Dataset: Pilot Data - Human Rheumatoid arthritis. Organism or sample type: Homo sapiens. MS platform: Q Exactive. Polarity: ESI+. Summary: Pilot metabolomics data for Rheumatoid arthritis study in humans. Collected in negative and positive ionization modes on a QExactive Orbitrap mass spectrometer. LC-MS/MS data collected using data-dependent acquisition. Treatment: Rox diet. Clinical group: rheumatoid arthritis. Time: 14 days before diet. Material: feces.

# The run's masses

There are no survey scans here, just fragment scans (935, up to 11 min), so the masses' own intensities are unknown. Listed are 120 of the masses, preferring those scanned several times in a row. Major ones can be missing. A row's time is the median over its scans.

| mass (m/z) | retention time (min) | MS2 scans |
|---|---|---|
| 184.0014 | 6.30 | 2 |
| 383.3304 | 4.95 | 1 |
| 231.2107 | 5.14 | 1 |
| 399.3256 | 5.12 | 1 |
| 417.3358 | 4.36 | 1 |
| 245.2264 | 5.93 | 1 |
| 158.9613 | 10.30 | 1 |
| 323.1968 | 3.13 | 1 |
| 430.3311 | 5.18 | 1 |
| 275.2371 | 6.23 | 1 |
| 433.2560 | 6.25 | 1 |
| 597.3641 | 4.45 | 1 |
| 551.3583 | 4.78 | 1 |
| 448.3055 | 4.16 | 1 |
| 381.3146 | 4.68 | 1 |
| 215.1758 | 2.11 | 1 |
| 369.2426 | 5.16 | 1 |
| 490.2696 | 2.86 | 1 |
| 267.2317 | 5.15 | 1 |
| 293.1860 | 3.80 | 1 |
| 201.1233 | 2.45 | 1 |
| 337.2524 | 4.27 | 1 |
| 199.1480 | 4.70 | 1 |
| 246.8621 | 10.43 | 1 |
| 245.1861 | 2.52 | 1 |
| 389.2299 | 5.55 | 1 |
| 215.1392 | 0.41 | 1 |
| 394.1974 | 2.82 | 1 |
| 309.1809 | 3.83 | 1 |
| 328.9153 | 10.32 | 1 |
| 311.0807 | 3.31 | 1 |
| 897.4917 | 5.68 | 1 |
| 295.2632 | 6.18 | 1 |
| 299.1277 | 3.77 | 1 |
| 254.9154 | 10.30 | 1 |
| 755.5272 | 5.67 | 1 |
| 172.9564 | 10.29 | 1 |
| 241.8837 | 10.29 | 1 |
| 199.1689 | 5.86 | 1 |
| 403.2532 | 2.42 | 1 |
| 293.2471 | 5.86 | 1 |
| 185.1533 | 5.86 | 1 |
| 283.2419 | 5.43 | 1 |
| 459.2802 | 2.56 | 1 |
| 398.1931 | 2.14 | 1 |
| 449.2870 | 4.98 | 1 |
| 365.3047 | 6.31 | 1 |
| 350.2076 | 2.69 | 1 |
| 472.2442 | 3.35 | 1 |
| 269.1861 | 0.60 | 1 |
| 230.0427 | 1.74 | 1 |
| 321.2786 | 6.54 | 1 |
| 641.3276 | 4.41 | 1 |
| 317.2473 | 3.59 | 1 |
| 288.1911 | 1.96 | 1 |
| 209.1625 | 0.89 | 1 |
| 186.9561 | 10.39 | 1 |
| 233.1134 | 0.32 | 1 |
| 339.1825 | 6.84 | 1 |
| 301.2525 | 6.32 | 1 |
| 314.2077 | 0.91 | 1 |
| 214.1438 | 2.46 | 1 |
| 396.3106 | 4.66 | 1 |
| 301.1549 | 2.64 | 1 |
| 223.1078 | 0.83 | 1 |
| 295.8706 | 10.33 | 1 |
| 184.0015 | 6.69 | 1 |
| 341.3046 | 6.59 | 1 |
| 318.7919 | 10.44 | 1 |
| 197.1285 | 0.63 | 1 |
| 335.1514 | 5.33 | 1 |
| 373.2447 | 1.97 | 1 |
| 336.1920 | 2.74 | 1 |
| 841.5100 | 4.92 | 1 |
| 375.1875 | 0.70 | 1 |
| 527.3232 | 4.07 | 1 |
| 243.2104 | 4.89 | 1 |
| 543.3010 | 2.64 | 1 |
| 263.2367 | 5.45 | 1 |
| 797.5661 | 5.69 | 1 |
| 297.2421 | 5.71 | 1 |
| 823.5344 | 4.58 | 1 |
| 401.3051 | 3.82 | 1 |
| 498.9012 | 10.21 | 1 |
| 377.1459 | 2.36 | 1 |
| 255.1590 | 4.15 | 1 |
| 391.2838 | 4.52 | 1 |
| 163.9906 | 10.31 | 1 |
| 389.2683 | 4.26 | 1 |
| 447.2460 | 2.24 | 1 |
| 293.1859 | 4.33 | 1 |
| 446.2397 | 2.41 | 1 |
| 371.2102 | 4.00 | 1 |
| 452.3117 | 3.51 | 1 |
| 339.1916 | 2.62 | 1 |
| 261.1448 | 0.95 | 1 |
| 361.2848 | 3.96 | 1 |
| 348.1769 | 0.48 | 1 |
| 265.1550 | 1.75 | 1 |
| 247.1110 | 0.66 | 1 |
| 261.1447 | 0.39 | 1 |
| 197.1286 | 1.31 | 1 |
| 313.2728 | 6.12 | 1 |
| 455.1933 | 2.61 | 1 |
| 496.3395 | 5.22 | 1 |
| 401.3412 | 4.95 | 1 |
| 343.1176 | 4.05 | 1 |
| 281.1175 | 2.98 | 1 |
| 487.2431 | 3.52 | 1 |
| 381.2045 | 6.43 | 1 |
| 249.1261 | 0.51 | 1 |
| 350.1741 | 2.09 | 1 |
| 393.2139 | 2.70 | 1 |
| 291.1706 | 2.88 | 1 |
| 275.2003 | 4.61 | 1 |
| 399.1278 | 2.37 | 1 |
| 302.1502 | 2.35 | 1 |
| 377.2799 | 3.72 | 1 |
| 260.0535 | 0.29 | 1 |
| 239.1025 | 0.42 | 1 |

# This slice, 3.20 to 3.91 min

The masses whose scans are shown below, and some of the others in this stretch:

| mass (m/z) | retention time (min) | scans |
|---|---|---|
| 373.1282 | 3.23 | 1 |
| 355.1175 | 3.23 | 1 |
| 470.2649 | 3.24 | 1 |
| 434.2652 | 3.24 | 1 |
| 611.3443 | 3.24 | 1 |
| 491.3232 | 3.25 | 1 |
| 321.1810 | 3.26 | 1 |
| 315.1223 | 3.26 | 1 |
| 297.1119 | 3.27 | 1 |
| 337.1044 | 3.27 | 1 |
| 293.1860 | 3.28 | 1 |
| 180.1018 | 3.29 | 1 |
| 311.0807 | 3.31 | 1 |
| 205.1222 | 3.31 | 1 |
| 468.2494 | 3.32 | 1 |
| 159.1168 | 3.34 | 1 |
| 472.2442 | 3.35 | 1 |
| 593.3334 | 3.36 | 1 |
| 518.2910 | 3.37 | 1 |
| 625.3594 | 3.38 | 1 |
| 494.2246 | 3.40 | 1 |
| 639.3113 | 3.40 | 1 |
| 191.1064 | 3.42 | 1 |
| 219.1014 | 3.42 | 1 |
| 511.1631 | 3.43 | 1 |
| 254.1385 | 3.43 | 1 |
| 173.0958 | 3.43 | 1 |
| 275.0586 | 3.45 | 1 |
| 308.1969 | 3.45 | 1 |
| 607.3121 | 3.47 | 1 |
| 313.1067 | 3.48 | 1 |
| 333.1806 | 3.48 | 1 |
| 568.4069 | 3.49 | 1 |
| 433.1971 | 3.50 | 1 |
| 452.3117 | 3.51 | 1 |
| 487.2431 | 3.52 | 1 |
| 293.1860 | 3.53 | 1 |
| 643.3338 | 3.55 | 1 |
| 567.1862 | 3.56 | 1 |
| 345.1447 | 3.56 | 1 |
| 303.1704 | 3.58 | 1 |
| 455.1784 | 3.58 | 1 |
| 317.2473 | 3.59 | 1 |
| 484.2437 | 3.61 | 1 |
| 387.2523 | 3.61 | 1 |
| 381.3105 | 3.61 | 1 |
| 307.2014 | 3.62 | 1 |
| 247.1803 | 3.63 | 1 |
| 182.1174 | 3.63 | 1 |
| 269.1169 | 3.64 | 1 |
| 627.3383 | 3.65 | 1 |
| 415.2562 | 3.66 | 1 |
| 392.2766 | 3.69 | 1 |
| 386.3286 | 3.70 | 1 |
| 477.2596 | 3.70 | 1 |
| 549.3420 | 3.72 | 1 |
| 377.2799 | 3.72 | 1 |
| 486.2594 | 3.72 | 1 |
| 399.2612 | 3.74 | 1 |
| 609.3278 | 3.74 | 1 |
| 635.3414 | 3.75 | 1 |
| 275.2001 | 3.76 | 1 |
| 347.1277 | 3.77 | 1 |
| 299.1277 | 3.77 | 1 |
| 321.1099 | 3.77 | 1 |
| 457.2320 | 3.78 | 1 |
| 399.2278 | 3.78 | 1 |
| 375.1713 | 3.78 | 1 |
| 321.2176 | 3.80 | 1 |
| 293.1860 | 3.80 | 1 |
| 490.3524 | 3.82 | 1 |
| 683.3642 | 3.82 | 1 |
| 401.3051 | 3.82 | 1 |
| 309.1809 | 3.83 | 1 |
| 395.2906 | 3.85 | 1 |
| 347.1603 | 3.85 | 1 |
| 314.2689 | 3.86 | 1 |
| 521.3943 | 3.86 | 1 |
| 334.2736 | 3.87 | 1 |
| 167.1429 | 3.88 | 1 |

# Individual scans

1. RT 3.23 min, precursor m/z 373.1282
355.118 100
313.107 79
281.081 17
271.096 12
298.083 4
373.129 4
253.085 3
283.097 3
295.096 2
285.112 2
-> Ion formula C20H21O7+; adduct and structure open. Confidence 0.98.
Assigned peaks:
  m/z 373.129 C20H21O7+ (precursor)
  m/z 355.118 C20H19O6+ loss of H2O
  m/z 313.107 C18H17O5+ loss of C2H4O2
  m/z 281.081 C17H13O4+ loss of C3H8O3
  m/z 271.096 C16H15O4+ loss of C4H6O3

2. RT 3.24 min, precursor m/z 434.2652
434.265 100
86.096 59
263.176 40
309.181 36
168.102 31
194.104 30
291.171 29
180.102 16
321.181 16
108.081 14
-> Ion formula C23H36N3O5+; adduct and structure open. Confidence 0.98.
Assigned peaks:
  m/z 434.265 C23H36N3O5+ (precursor)
  m/z 321.181 C17H25N2O4+ loss of C6H11NO
  m/z 309.181 C16H25N2O4+ loss of C7H11NO
  m/z 291.171 C16H23N2O3+ loss of C7H13NO2
  m/z 263.176 C15H23N2O2+ loss of C8H13NO3
  m/z 194.104 C10H14N2O2+•
  m/z 180.102 C10H14NO2+
  m/z 168.102 C9H14NO2+
  m/z 108.081 C7H10N+
  m/z 86.096 C5H12N+

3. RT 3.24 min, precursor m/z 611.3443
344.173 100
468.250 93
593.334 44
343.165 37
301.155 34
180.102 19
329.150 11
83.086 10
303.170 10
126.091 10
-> Likely formula C33H46N4O7 ([M+H]+, ion C33H47N4O7+). Confidence 0.96. Likely class: Tetrapyrroles and derivatives.
Assigned peaks:
  m/z 593.334 C33H45N4O6+ loss of H2O
  m/z 468.250 C26H34N3O5+ loss of C7H13NO2
  m/z 344.173 C19H24N2O4+•
  m/z 343.165 C19H23N2O4+
  m/z 329.150 C18H21N2O4+
  m/z 303.170 C17H23N2O3+
  m/z 301.155 C17H21N2O3+
  m/z 180.102 C10H14NO2+
  m/z 126.091 C7H12NO+
  m/z 83.086 C6H11+

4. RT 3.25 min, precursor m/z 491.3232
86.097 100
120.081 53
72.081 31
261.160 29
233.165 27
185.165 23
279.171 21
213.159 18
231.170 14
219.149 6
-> Likely formula C26H42N4O5 ([M+H]+, ion C26H43N4O5+). Confidence 0.98. Likely class: Polypeptides.
Assigned peaks:
  m/z 279.171 C15H23N2O3+
  m/z 261.160 C15H21N2O2+
  m/z 233.165 C14H21N2O+
  m/z 231.170 C11H23N2O3+
  m/z 219.149 C13H19N2O+
  m/z 213.159 C11H21N2O2+
  m/z 185.165 C10H21N2O+
  m/z 120.081 C8H10N+
  m/z 86.097 C5H12N+
  m/z 72.081 C4H10N+

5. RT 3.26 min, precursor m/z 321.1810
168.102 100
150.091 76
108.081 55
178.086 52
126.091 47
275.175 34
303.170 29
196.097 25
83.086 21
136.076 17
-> Ion formula C17H25N2O4+; adduct and structure open. Confidence 1.00.
Assigned peaks:
  m/z 303.170 C17H23N2O3+ loss of H2O
  m/z 275.175 C16H23N2O2+ loss of CH2O2
  m/z 196.097 C10H14NO3+ loss of C7H11NO
  m/z 178.086 C10H12NO2+ loss of C7H13NO2
  m/z 168.102 C9H14NO2+ loss of C8H11NO2
  m/z 150.091 C9H12NO+ loss of C8H13NO3
  m/z 136.076 C8H10NO+ loss of C9H15NO3
  m/z 126.091 C7H12NO+ loss of C10H13NO3
  m/z 108.081 C7H10N+
  m/z 83.086 C6H11+

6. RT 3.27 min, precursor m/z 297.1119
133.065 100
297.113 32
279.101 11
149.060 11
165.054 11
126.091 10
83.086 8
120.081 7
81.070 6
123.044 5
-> Ion formula C18H17O4+; adduct and structure open. Confidence 1.00.
Assigned peaks:
  m/z 297.113 C18H17O4+ (precursor)
  m/z 279.101 C18H15O3+ loss of H2O
  m/z 165.054 C9H9O3+ loss of C9H8O
  m/z 149.060 C9H9O2+ loss of C9H8O2
  m/z 133.065 C9H9O+ loss of C9H8O3
  m/z 123.044 C7H7O2+ loss of C11H10O2
  m/z 83.086 C6H11+
  m/z 81.070 C6H9+
Chance of each structure for C18H18O5 [M+H-H2O]+:
  4-Hydroxyenterolactone, O=C1OCC(Cc2cccc(O)c2)C1Cc1ccc(O)c(O)c1, p=24%
  5-Hydroxyenterolactone, O=C1OCC(Cc2cccc(O)c2)C1Cc1cc(O)cc(O)c1, p=20%
  6-Hydroxyenterolactone, O=C1OCC(Cc2cccc(O)c2)C1Cc1cc(O)ccc1O, p=9%
  2-Hydroxyenterolactone, O=C1OCC(Cc2cccc(O)c2)C1Cc1cccc(O)c1O, p=4%
  not listed, p=43%

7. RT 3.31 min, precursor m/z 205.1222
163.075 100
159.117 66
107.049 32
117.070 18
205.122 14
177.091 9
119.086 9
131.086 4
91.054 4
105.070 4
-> Ion formula C13H17O2+; adduct and structure open. Confidence 1.00. Likely class: Phenylpropanoic acids.
Assigned peaks:
  m/z 205.122 C13H17O2+ (precursor)
  m/z 177.091 C11H13O2+ loss of C2H4
  m/z 163.075 C10H11O2+ loss of C3H6
  m/z 159.117 C12H15+ loss of CH2O2
  m/z 119.086 C9H11+ loss of C4H6O2
  m/z 117.070 C9H9+ loss of C4H8O2
  m/z 107.049 C7H7O+ loss of C6H10O

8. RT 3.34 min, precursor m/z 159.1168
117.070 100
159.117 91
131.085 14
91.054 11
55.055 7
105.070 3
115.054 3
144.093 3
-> Ion formula C12H15+; adduct and structure open. Possibly formed in the source. Confidence 0.99.
Assigned peaks:
  m/z 159.117 C12H15+ (precursor)
  m/z 131.085 C10H11+ loss of C2H4
  m/z 117.070 C9H9+ loss of C3H6
  m/z 91.054 C7H7+ loss of C5H8
  m/z 55.055 C4H7+ loss of C8H8

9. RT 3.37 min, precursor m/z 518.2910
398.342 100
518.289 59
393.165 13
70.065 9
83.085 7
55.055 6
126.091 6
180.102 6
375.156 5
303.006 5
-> Fragments with one fitting formula: 126.091 C7H12NO+, 83.085 C6H11+, 70.065 C4H8N+, 55.055 C4H7+. Formula candidates: C29H44NO5S+ 0.10.

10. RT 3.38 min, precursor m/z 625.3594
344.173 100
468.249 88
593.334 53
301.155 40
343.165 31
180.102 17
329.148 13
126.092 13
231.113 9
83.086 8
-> Likely formula C34H48N4O7 ([M+H]+, ion C34H49N4O7+). Confidence 0.97. Likely class: Tetrapyrroles and derivatives.
Assigned peaks:
  m/z 593.334 C33H45N4O6+ loss of CH4O
  m/z 468.249 C26H34N3O5+ loss of C8H15NO2
  m/z 344.173 C19H24N2O4+•
  m/z 343.165 C19H23N2O4+
  m/z 329.148 C18H21N2O4+
  m/z 301.155 C17H21N2O3+
  m/z 231.113 C13H15N2O2+
  m/z 180.102 C10H14NO2+
  m/z 126.092 C7H12NO+
  m/z 83.086 C6H11+

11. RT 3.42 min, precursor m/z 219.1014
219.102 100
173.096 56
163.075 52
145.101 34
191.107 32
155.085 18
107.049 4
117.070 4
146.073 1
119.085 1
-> Ion formula C13H15O3+; adduct and structure open. Confidence 1.00. Likely class: Phenylpropanoic acids.
Assigned peaks:
  m/z 219.102 C13H15O3+ (precursor)
  m/z 191.107 C12H15O2+ loss of CO
  m/z 173.096 C12H13O+ loss of CH2O2
  m/z 163.075 C10H11O2+ loss of C3H4O
  m/z 155.085 C12H11+ loss of CH2O2 + H2O
  m/z 145.101 C11H13+ loss of C2H2O3
  m/z 117.070 C9H9+ loss of C4H6O3
  m/z 107.049 C7H7O+ loss of C6H8O2

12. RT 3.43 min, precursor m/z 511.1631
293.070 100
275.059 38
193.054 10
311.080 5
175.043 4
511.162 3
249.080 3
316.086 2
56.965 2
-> Formula candidates: C24H31O10S+ 0.15.

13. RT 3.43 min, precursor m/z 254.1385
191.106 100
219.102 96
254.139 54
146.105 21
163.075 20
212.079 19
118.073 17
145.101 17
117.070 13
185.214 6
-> Likely Ibuprofen carboxy acid, CC(Cc1ccc(C(C)C(=O)O)cc1)C(=O)O (C13H16O4, [M+NH4]+). Confidence 0.88. Likely class: Phenylpropanoic acids.
Assigned peaks:
  m/z 254.139 C13H20NO4+ (precursor)
  m/z 219.102 C13H15O3+ loss of H2O + NH3
  m/z 191.106 C12H15O2+ loss of CH5NO2
  m/z 163.075 C10H11O2+ loss of C3H9NO2
  m/z 145.101 C11H13+ loss of C2H7NO4
  m/z 117.070 C9H9+ loss of C4H11NO4
Chance of each structure for C13H16O4 [M+NH4]+:
  Ibuprofen carboxy acid, CC(Cc1ccc(C(C)C(=O)O)cc1)C(=O)O, p=88%
  not listed, p=12%

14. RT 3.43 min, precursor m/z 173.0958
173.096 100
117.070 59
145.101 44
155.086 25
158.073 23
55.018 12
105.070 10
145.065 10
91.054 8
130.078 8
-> Ion formula C12H13O+; adduct and structure open. Possibly formed in the source. Confidence 1.00.
Assigned peaks:
  m/z 173.096 C12H13O+ (precursor)
  m/z 158.073 C11H10O+•
  m/z 155.086 C12H11+ loss of H2O
  m/z 145.101 C11H13+ loss of CO
  m/z 145.065 C10H9O+ loss of C2H4
  m/z 130.078 C10H10+•
  m/z 117.070 C9H9+ loss of C3H4O
  m/z 105.070 C8H9+ loss of C4H4O
  m/z 91.054 C7H7+ loss of C5H6O
  m/z 55.018 C3H3O+ loss of C9H10

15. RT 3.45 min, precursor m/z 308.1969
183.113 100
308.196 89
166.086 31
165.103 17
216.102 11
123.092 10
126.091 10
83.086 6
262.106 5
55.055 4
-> Best ion formula, uncertain: C16H26N3O3+. Confidence 0.66.
Assigned peaks:
  m/z 308.196 C16H26N3O3+ (precursor)
  m/z 216.102 C13H14NO2+
  m/z 183.113 C9H15N2O2+ loss of C7H11NO
  m/z 166.086 C9H12NO2+ loss of C7H14N2O
  m/z 165.103 C9H13N2O+ loss of C7H13NO2
  m/z 126.091 C7H12NO+ loss of C9H14N2O2
  m/z 123.092 C7H11N2+ loss of C9H15NO3
  m/z 83.086 C6H11+

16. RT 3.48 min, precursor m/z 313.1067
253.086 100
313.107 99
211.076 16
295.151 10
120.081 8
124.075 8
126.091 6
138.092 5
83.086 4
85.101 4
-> Ion formula C18H17O5+; adduct and structure open. Confidence 0.94.
Assigned peaks:
  m/z 313.107 C18H17O5+ (precursor)
  m/z 253.086 C16H13O3+ loss of C2H4O2
  m/z 211.076 C14H11O2+ loss of C4H6O3
  m/z 83.086 C6H11+

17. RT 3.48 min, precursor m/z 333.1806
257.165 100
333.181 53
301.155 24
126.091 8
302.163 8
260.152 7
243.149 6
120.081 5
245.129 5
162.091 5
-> Likely formula C18H24N2O4 ([M+H]+, ion C18H25N2O4+). Confidence 0.95.
Assigned peaks:
  m/z 333.181 C18H25N2O4+ (precursor)
  m/z 301.155 C17H21N2O3+ loss of CH4O
  m/z 257.165 C16H21N2O+ loss of C2H4O3
  m/z 245.129 C14H17N2O2+ loss of C4H8O2
  m/z 243.149 C15H19N2O+ loss of C3H6O3
  m/z 162.091 C10H12NO+ loss of C8H13NO3
  m/z 126.091 C7H12NO+
  m/z 120.081 C8H10N+

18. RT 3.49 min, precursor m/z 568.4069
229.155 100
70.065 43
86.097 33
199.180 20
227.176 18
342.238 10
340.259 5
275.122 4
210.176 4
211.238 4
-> Likely formula C29H53N5O6 ([M+H]+, ion C29H54N5O6+). Confidence 0.96.
Assigned peaks:
  m/z 342.238 C17H32N3O4+
  m/z 340.259 C18H34N3O3+
  m/z 229.155 C11H21N2O3+
  m/z 227.176 C12H23N2O2+
  m/z 199.180 C11H23N2O+
  m/z 86.097 C5H12N+
  m/z 70.065 C4H8N+

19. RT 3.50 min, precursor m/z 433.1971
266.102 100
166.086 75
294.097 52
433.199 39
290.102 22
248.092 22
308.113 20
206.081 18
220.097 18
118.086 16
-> Ion formula C22H29N2O7+; adduct and structure open. Confidence 0.98.
Assigned peaks:
  m/z 433.199 C22H29N2O7+ (precursor)
  m/z 308.113 C15H18NO6+ loss of C7H11NO
  m/z 294.097 C14H16NO6+ loss of C8H13NO
  m/z 290.102 C15H16NO5+ loss of C7H13NO2
  m/z 266.102 C13H16NO5+ loss of C9H13NO2
  m/z 248.092 C13H14NO4+ loss of C9H15NO3
  m/z 220.097 C12H14NO3+
  m/z 206.081 C11H12NO3+
  m/z 166.086 C9H12NO2+
  m/z 118.086 C5H12NO2+

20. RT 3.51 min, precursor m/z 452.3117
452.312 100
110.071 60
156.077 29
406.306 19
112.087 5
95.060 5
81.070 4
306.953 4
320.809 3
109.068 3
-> Likely formula C24H41N3O5 ([M+H]+, ion C24H42N3O5+). Confidence 0.93. Likely class: Carboxylic acids and derivatives.
Assigned peaks:
  m/z 452.312 C24H42N3O5+ (precursor)
  m/z 406.306 C23H40N3O3+ loss of CH2O2
  m/z 156.077 C6H10N3O2+
  m/z 112.087 C5H10N3+
  m/z 110.071 C5H8N3+
  m/z 95.060 C5H7N2+
  m/z 81.070 C6H9+
Chance of each structure for C24H41N3O5 [M+H]+:
  O=C(O)CCCCCCCCCCCCCCCCC(=O)NC(Cc1cnc[nH]1)C(=O)O (in silico), p=12%
  O=C(CCCCCCCC1OC1CCCCCCCCO)NC(Cc1cnc[nH]1)C(=O)O (in silico), p=4%
  not listed, p=84%

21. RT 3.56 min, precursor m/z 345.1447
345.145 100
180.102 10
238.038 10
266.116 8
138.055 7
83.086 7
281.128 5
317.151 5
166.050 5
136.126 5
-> Best ion formula, uncertain: C18H21N2O5+. Confidence 0.56.
Assigned peaks:
  m/z 345.145 C18H21N2O5+ (precursor)
  m/z 317.151 C17H21N2O4+ loss of CO
  m/z 281.128 C17H17N2O2+ loss of CH2O2 + H2O
  m/z 266.116 C17H16NO2+ loss of CH5NO3
  m/z 180.102 C10H14NO2+ loss of C8H7NO3
  m/z 166.050 C8H8NO3+ loss of C10H13NO2
  m/z 138.055 C7H8NO2+
  m/z 83.086 C6H11+

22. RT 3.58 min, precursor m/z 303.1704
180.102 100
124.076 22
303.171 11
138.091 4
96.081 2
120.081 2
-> Best ion formula, uncertain: C17H23N2O3+. Confidence 0.53.
Assigned peaks:
  m/z 303.171 C17H23N2O3+ (precursor)
  m/z 180.102 C10H14NO2+ loss of C7H9NO
  m/z 138.091 C8H12NO+ loss of C9H11NO2
  m/z 124.076 C7H10NO+ loss of C10H13NO2

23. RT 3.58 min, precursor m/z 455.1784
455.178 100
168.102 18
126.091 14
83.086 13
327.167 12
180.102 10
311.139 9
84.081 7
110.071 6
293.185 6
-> Ion formula C22H28N2NaO7+; adduct and structure open. This ion alone may not settle the call. Confidence 0.93.
Assigned peaks:
  m/z 455.178 C22H28N2NaO7+ (precursor)
  m/z 327.167 C17H24N2NaO3+ loss of C5H4O4
  m/z 311.139 C18H19N2O3+ loss of C4H9NaO4
  m/z 180.102 C10H14NO2+
  m/z 168.102 C9H14NO2+
  m/z 126.091 C7H12NO+
  m/z 84.081 C5H10N+
  m/z 83.086 C6H11+

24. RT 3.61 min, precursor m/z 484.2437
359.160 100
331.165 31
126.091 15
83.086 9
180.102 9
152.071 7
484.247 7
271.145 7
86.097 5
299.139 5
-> Ion formula C26H34N3O6+; adduct and structure open. Confidence 0.98. Likely class: Tetrapyrroles and derivatives.
Assigned peaks:
  m/z 484.247 C26H34N3O6+ (precursor)
  m/z 359.160 C19H23N2O5+ loss of C7H11NO
  m/z 331.165 C18H23N2O4+ loss of C8H11NO2
  m/z 299.139 C17H19N2O3+ loss of C9H15NO3
  m/z 271.145 C16H19N2O2+
  m/z 180.102 C10H14NO2+
  m/z 152.071 C8H10NO2+
  m/z 126.091 C7H12NO+
  m/z 86.097 C5H12N+
  m/z 83.086 C6H11+

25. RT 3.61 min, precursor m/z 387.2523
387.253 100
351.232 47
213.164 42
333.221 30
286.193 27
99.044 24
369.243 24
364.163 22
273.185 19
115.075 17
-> Ion formula C24H35O4+; adduct and structure open. Confidence 0.99. Likely class: Steroids and steroid derivatives.
Assigned peaks:
  m/z 387.253 C24H35O4+ (precursor)
  m/z 369.243 C24H33O3+ loss of H2O
  m/z 351.232 C24H31O2+ loss of 2 H2O
  m/z 333.221 C24H29O+ loss of 3 H2O
  m/z 286.193 C19H26O2+•
  m/z 273.185 C18H25O2+ loss of C6H10O2
  m/z 213.164 C16H21+ loss of C8H14O4
  m/z 115.075 C6H11O2+
  m/z 99.044 C5H7O2+

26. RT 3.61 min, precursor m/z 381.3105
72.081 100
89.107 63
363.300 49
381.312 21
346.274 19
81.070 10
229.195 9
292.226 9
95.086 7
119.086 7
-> Likely formula C22H40N2O3 ([M+H]+, ion C22H41N2O3+). Confidence 0.81.
Assigned peaks:
  m/z 381.312 C22H41N2O3+ (precursor)
  m/z 363.300 C22H39N2O2+ loss of H2O
  m/z 346.274 C22H36NO2+ loss of H2O + NH3
  m/z 292.226 C18H30NO2+ loss of C4H11NO
  m/z 119.086 C9H11+
  m/z 95.086 C7H11+
  m/z 89.107 C4H13N2+
  m/z 81.070 C6H9+
  m/z 72.081 C4H10N+
Chance of each structure for C22H40N2O3 [M+H]+:
  CCCCCC(O)C=CC1CCC(=O)C1CCCCC(=O)NCCCCN (in silico), p=11%
  not listed, p=89%

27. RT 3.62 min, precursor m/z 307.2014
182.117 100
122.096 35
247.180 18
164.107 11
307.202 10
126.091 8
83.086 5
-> Best ion formula, uncertain: C17H27N2O3+. Confidence 0.51.
Assigned peaks:
  m/z 307.202 C17H27N2O3+ (precursor)
  m/z 247.180 C15H23N2O+ loss of C2H4O2
  m/z 182.117 C10H16NO2+ loss of C7H11NO
  m/z 164.107 C10H14NO+ loss of C7H13NO2
  m/z 126.091 C7H12NO+ loss of C10H15NO2
  m/z 122.096 C8H12N+ loss of C9H15NO3
  m/z 83.086 C6H11+

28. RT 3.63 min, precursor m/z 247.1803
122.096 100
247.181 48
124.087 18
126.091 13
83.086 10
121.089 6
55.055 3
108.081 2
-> Ion formula C15H23N2O+; adduct and structure open. Confidence 0.98.
Assigned peaks:
  m/z 247.181 C15H23N2O+ (precursor)
  m/z 126.091 C7H12NO+ loss of C8H11N
  m/z 122.096 C8H12N+ loss of C7H11NO
  m/z 83.086 C6H11+ loss of C9H12N2O

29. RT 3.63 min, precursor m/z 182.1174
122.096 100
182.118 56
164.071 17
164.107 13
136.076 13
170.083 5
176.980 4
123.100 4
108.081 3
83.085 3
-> Likely formula C10H15NO2 ([M+H]+, ion C10H16NO2+). Confidence 0.94.
Assigned peaks:
  m/z 182.118 C10H16NO2+ (precursor)
  m/z 164.107 C10H14NO+ loss of H2O
  m/z 136.076 C8H10NO+ loss of C2H6O
  m/z 122.096 C8H12N+ loss of C2H4O2

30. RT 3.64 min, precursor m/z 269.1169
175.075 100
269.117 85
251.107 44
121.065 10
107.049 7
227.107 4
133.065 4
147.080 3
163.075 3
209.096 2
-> Ion formula C17H17O3+; adduct and structure open. Confidence 1.00.
Assigned peaks:
  m/z 269.117 C17H17O3+ (precursor)
  m/z 251.107 C17H15O2+ loss of H2O
  m/z 175.075 C11H11O2+ loss of C6H6O
  m/z 121.065 C8H9O+ loss of C9H8O2
  m/z 107.049 C7H7O+ loss of C10H10O2

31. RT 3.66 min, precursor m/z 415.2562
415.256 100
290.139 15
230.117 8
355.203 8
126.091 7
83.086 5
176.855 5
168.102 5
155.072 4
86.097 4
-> Likely formula C22H36N2O4 ([M+Na]+, ion C22H36N2NaO4+). This ion alone may not settle the call. Confidence 0.76.
Assigned peaks:
  m/z 415.256 C22H36N2NaO4+ (precursor)
  m/z 290.139 C16H20NO4+
  m/z 230.117 C14H16NO2+
  m/z 168.102 C9H14NO2+
  m/z 155.072 C11H9N+•
  m/z 126.091 C7H12NO+
  m/z 86.097 C5H12N+
  m/z 83.086 C6H11+

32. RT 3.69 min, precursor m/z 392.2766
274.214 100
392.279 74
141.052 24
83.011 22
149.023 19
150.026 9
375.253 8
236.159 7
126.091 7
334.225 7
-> Formula candidates: C18H38N3O6+ 0.19; C21H39NNaO4+ 0.10.

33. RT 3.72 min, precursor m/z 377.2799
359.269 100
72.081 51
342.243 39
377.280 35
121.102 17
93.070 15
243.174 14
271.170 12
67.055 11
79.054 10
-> Likely formula C22H36N2O3 ([M+H]+, ion C22H37N2O3+). Confidence 0.94.
Assigned peaks:
  m/z 377.280 C22H37N2O3+ (precursor)
  m/z 359.269 C22H35N2O2+ loss of H2O
  m/z 342.243 C22H32NO2+ loss of H2O + NH3
  m/z 243.174 C17H23O+ loss of C5H14N2O2
  m/z 121.102 C9H13+
  m/z 93.070 C7H9+
  m/z 79.054 C6H7+
  m/z 72.081 C4H10N+
  m/z 67.055 C5H7+

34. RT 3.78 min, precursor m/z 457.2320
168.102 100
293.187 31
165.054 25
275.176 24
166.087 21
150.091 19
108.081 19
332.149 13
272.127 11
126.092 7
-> Fragments with one fitting formula: 166.087 C9H12NO2+, 150.091 C9H12NO+, 126.092 C7H12NO+, 108.081 C7H10N+.

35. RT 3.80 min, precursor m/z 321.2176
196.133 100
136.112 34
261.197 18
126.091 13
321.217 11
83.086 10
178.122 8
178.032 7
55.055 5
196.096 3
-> Best ion formula, uncertain: C18H29N2O3+. Confidence 0.81.
Assigned peaks:
  m/z 321.217 C18H29N2O3+ (precursor)
  m/z 261.197 C16H25N2O+ loss of C2H4O2
  m/z 196.133 C11H18NO2+ loss of C7H11NO
  m/z 178.122 C11H16NO+ loss of C7H13NO2
  m/z 136.112 C9H14N+ loss of C9H15NO3
  m/z 126.091 C7H12NO+ loss of C11H17NO2
  m/z 83.086 C6H11+
  m/z 55.055 C4H7+

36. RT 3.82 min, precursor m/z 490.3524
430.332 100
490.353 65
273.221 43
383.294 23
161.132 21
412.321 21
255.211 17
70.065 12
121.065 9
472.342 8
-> Ion formula C29H48NO5+; adduct and structure open. Confidence 0.99. Likely class: Steroids and steroid derivatives.
Assigned peaks:
  m/z 490.353 C29H48NO5+ (precursor)
  m/z 472.342 C29H46NO4+ loss of H2O
  m/z 430.332 C27H44NO3+ loss of C2H4O2
  m/z 412.321 C27H42NO2+ loss of C2H6O3
  m/z 383.294 C26H39O2+ loss of C3H9NO3
  m/z 273.221 C19H29O+
  m/z 255.211 C19H27+
  m/z 161.132 C12H17+
  m/z 121.065 C8H9O+
  m/z 70.065 C4H8N+

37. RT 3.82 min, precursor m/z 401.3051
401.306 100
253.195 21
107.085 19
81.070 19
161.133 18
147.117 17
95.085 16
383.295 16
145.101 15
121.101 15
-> Ion formula C26H41O3+; adduct and structure open. Confidence 1.00. Likely class: Steroids and steroid derivatives.
Assigned peaks:
  m/z 401.306 C26H41O3+ (precursor)
  m/z 383.295 C26H39O2+ loss of H2O
  m/z 253.195 C19H25+ loss of C7H16O3
  m/z 161.133 C12H17+
  m/z 147.117 C11H15+
  m/z 145.101 C11H13+
  m/z 121.101 C9H13+
  m/z 107.085 C8H11+
  m/z 95.085 C7H11+
  m/z 81.070 C6H9+
Chance of each structure:
  Inecalcitol, CC(CC#CC(C)(C)O)C1CCC2C(=CC=C3CC(O)CC(O)C3)CCCC21C as [M+H]+, p=18%
  Dihomocholic acid, CC(CCCCC(=O)O)C1CCC2C3C(O)CC4CC(O)CCC4(C)C3CC(O)C12C as [M+H-2H2O]+, p=5%
  Dihomoavicholic acid, CC(CCCCC(=O)O)C1C(O)CC2C3C(O)CC4CC(O)CCC4(C)C3CCC21C as [M+H-2H2O]+, p=3%
  not listed, p=74%

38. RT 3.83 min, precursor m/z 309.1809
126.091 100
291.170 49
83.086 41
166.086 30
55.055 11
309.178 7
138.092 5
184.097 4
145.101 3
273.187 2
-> Formula only (level 4): C16H24N2O4, [M+H]+.
Assigned peaks:
  m/z 309.178 C16H25N2O4+ (precursor)
  m/z 291.170 C16H23N2O3+ loss of H2O
  m/z 184.097 C9H14NO3+ loss of C7H11NO
  m/z 166.086 C9H12NO2+ loss of C7H13NO2
  m/z 138.092 C8H12NO+ loss of C8H13NO3
  m/z 126.091 C7H12NO+ loss of C9H13NO3
  m/z 83.086 C6H11+
  m/z 55.055 C4H7+

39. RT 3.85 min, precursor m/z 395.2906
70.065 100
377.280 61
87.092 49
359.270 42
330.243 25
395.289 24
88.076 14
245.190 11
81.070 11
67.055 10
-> Likely formula C22H38N2O4 ([M+H]+, ion C22H39N2O4+). Confidence 0.84.
Assigned peaks:
  m/z 395.289 C22H39N2O4+ (precursor)
  m/z 377.280 C22H37N2O3+ loss of H2O
  m/z 359.270 C22H35N2O2+ loss of 2 H2O
  m/z 330.243 C21H32NO2+
  m/z 245.190 C17H25O+ loss of C5H14N2O3
  m/z 88.076 C4H10NO+
  m/z 87.092 C4H11N2+
  m/z 81.070 C6H9+
  m/z 70.065 C4H8N+
  m/z 67.055 C5H7+

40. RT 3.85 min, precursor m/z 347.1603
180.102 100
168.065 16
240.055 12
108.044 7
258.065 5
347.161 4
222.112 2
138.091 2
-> Best ion formula, uncertain: C18H23N2O5+. A better scan would help confirm this. Confidence 0.73.
Assigned peaks:
  m/z 347.161 C18H23N2O5+ (precursor)
  m/z 180.102 C10H14NO2+ loss of C8H9NO3
  m/z 168.065 C8H10NO3+ loss of C10H13NO2
  m/z 108.044 C6H6NO+

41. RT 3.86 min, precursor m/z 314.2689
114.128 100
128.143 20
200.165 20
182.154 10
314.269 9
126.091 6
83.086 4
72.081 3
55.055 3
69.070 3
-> Ion formula C18H36NO3+; adduct and structure open. Confidence 0.99.
Assigned peaks:
  m/z 314.269 C18H36NO3+ (precursor)
  m/z 200.165 C11H22NO2+ loss of C7H14O
  m/z 182.154 C11H20NO+ loss of C7H16O2
  m/z 128.143 C8H18N+ loss of C10H18O3
  m/z 126.091 C7H12NO+ loss of C11H24O2
  m/z 114.128 C7H16N+
  m/z 83.086 C6H11+

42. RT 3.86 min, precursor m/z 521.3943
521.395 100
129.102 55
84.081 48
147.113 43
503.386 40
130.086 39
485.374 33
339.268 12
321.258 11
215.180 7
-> Likely formula C30H52N2O5 ([M+H]+, ion C30H53N2O5+). Confidence 0.96. Likely class: Steroids and steroid derivatives.
Assigned peaks:
  m/z 521.395 C30H53N2O5+ (precursor)
  m/z 503.386 C30H51N2O4+ loss of H2O
  m/z 485.374 C30H49N2O3+ loss of 2 H2O
  m/z 215.180 C16H23+
  m/z 147.113 C6H15N2O2+
  m/z 130.086 C6H12NO2+
  m/z 129.102 C6H13N2O+
  m/z 84.081 C5H10N+

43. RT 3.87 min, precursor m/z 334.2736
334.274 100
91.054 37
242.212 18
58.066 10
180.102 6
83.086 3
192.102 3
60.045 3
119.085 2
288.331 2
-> Likely formula C21H36NO2 ([M]+, ion C21H36NO2+). Confidence 0.94. Likely class: Benzene and substituted derivatives.
Assigned peaks:
  m/z 334.274 C21H36NO2+ (precursor)
  m/z 242.212 C14H28NO2+ loss of C7H8
  m/z 192.102 C11H14NO2+ loss of C10H22
  m/z 180.102 C10H14NO2+ loss of C11H22
  m/z 119.085 C9H11+
  m/z 91.054 C7H7+
  m/z 83.086 C6H11+
  m/z 60.045 C2H6NO+
  m/z 58.066 C3H8N+
Chance of each structure for C21H36NO2 [M]+:
  C[N+](C)(CCCCCCCCCCCC(=O)O)Cc1ccccc1 (in silico), p=20%
  not listed, p=80%

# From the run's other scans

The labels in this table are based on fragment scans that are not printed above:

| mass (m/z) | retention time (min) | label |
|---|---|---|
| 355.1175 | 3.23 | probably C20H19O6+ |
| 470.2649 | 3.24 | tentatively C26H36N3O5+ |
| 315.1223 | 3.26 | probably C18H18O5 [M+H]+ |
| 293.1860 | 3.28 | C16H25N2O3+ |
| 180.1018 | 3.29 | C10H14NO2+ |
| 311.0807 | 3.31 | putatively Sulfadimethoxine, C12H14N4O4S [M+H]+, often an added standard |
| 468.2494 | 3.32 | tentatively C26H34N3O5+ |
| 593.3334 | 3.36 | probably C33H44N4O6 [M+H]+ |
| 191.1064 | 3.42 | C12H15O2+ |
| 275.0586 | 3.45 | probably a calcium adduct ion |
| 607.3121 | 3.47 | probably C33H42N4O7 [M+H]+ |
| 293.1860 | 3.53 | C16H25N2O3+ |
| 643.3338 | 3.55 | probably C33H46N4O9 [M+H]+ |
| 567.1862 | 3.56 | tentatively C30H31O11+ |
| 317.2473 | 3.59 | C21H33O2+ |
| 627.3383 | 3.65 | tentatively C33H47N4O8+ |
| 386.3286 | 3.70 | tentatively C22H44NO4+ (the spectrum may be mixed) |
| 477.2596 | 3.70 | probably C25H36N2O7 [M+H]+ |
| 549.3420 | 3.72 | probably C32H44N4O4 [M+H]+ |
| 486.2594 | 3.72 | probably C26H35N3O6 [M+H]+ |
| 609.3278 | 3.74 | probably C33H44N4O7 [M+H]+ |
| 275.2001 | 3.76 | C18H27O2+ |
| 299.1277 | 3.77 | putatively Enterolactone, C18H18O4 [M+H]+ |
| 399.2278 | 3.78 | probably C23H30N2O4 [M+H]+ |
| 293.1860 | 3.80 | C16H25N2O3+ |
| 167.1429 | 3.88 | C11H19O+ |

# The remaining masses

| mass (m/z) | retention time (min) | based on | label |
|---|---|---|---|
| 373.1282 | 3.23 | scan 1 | C20H21O7+ |
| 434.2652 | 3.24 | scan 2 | C23H36N3O5+ |
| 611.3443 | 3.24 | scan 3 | probably C33H46N4O7 [M+H]+ |
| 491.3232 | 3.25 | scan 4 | probably C26H42N4O5 [M+H]+ |
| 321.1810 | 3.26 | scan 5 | C17H25N2O4+ |
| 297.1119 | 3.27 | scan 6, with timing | probably [M+H-H2O]+ of the molecule that gives 315.1223 (C18H18O5) |
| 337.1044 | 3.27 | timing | probably [M+Na]+ of the molecule that gives 315.1223 (C18H18O5) |
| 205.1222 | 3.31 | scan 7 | C13H17O2+ |
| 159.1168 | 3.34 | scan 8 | C12H15+ |
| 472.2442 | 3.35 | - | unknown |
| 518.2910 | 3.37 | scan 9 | unknown |
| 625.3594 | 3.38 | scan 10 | probably C34H48N4O7 [M+H]+ |
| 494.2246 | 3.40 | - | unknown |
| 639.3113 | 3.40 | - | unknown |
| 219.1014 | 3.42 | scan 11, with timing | probably [M+H-H2O]+ of the molecule that gives 254.1385 (likely Ibuprofen carboxy acid) |
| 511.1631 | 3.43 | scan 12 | unknown |
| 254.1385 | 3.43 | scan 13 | likely Ibuprofen carboxy acid, C13H16O4 [M+NH4]+ |
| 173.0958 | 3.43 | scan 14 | C12H13O+ |
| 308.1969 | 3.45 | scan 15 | tentatively C16H26N3O3+ |
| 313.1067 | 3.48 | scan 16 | C18H17O5+ |
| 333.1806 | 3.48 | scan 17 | probably C18H24N2O4 [M+H]+ |
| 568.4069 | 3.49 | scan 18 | probably C29H53N5O6 [M+H]+ |
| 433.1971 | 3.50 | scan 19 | C22H29N2O7+ |
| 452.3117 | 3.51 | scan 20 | probably C24H41N3O5 [M+H]+ |
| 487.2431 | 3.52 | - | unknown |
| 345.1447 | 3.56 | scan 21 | tentatively C18H21N2O5+ |
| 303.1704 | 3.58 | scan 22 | tentatively C17H23N2O3+ |
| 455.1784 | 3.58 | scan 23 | probably C22H28N2NaO7+ |
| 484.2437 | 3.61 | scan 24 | C26H34N3O6+ |
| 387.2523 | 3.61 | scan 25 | C24H35O4+ |
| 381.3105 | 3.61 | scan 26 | probably C22H40N2O3 [M+H]+ |
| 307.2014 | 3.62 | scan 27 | tentatively C17H27N2O3+ |
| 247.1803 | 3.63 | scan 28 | C15H23N2O+ |
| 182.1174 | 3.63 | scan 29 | probably C10H15NO2 [M+H]+ |
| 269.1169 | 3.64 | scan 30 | C17H17O3+ |
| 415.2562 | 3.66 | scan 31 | probably C22H36N2O4 [M+Na]+ |
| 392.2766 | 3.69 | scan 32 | unknown |
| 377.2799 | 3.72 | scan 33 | probably C22H36N2O3 [M+H]+ |
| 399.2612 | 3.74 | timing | probably [M+Na]+ of the molecule that gives 377.2799 (C22H36N2O3) |
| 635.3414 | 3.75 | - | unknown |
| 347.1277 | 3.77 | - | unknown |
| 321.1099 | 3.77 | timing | probably [M+Na]+ of the molecule that gives 299.1277 (putatively Enterolactone) |
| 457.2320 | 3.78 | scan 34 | unknown |
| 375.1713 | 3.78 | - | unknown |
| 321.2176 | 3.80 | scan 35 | tentatively C18H29N2O3+ |
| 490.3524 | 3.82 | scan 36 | C29H48NO5+ |
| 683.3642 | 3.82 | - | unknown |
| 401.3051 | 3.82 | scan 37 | C26H41O3+ |
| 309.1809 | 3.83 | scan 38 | probably C16H24N2O4 [M+H]+ |
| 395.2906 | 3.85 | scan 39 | probably C22H38N2O4 [M+H]+ |
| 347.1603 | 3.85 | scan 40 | tentatively C18H23N2O5+ |
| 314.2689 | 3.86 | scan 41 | C18H36NO3+ |
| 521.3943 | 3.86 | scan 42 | probably C30H52N2O5 [M+H]+ |
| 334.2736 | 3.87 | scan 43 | probably C21H36NO2 [M]+ |

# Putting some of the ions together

- At 3.26 min, 3 masses probably come from one molecule, C18H18O5: 315.1223 [M+H]+, 337.1044 [M+Na]+ and 297.1119 [M+H-H2O]+.
- At 3.43 min, 2 masses probably come from one molecule, likely Ibuprofen carboxy acid (C13H16O4): 254.1385 [M+NH4]+ and 219.1014 [M+H-H2O]+.
- At 3.72 min, 2 masses probably come from one molecule, C22H36N2O3: 377.2799 [M+H]+ and 399.2612 [M+Na]+.
- At 3.77 min, 2 masses probably come from one molecule, putatively Enterolactone (C18H18O4): 299.1277 [M+H]+ and 321.1099 [M+Na]+.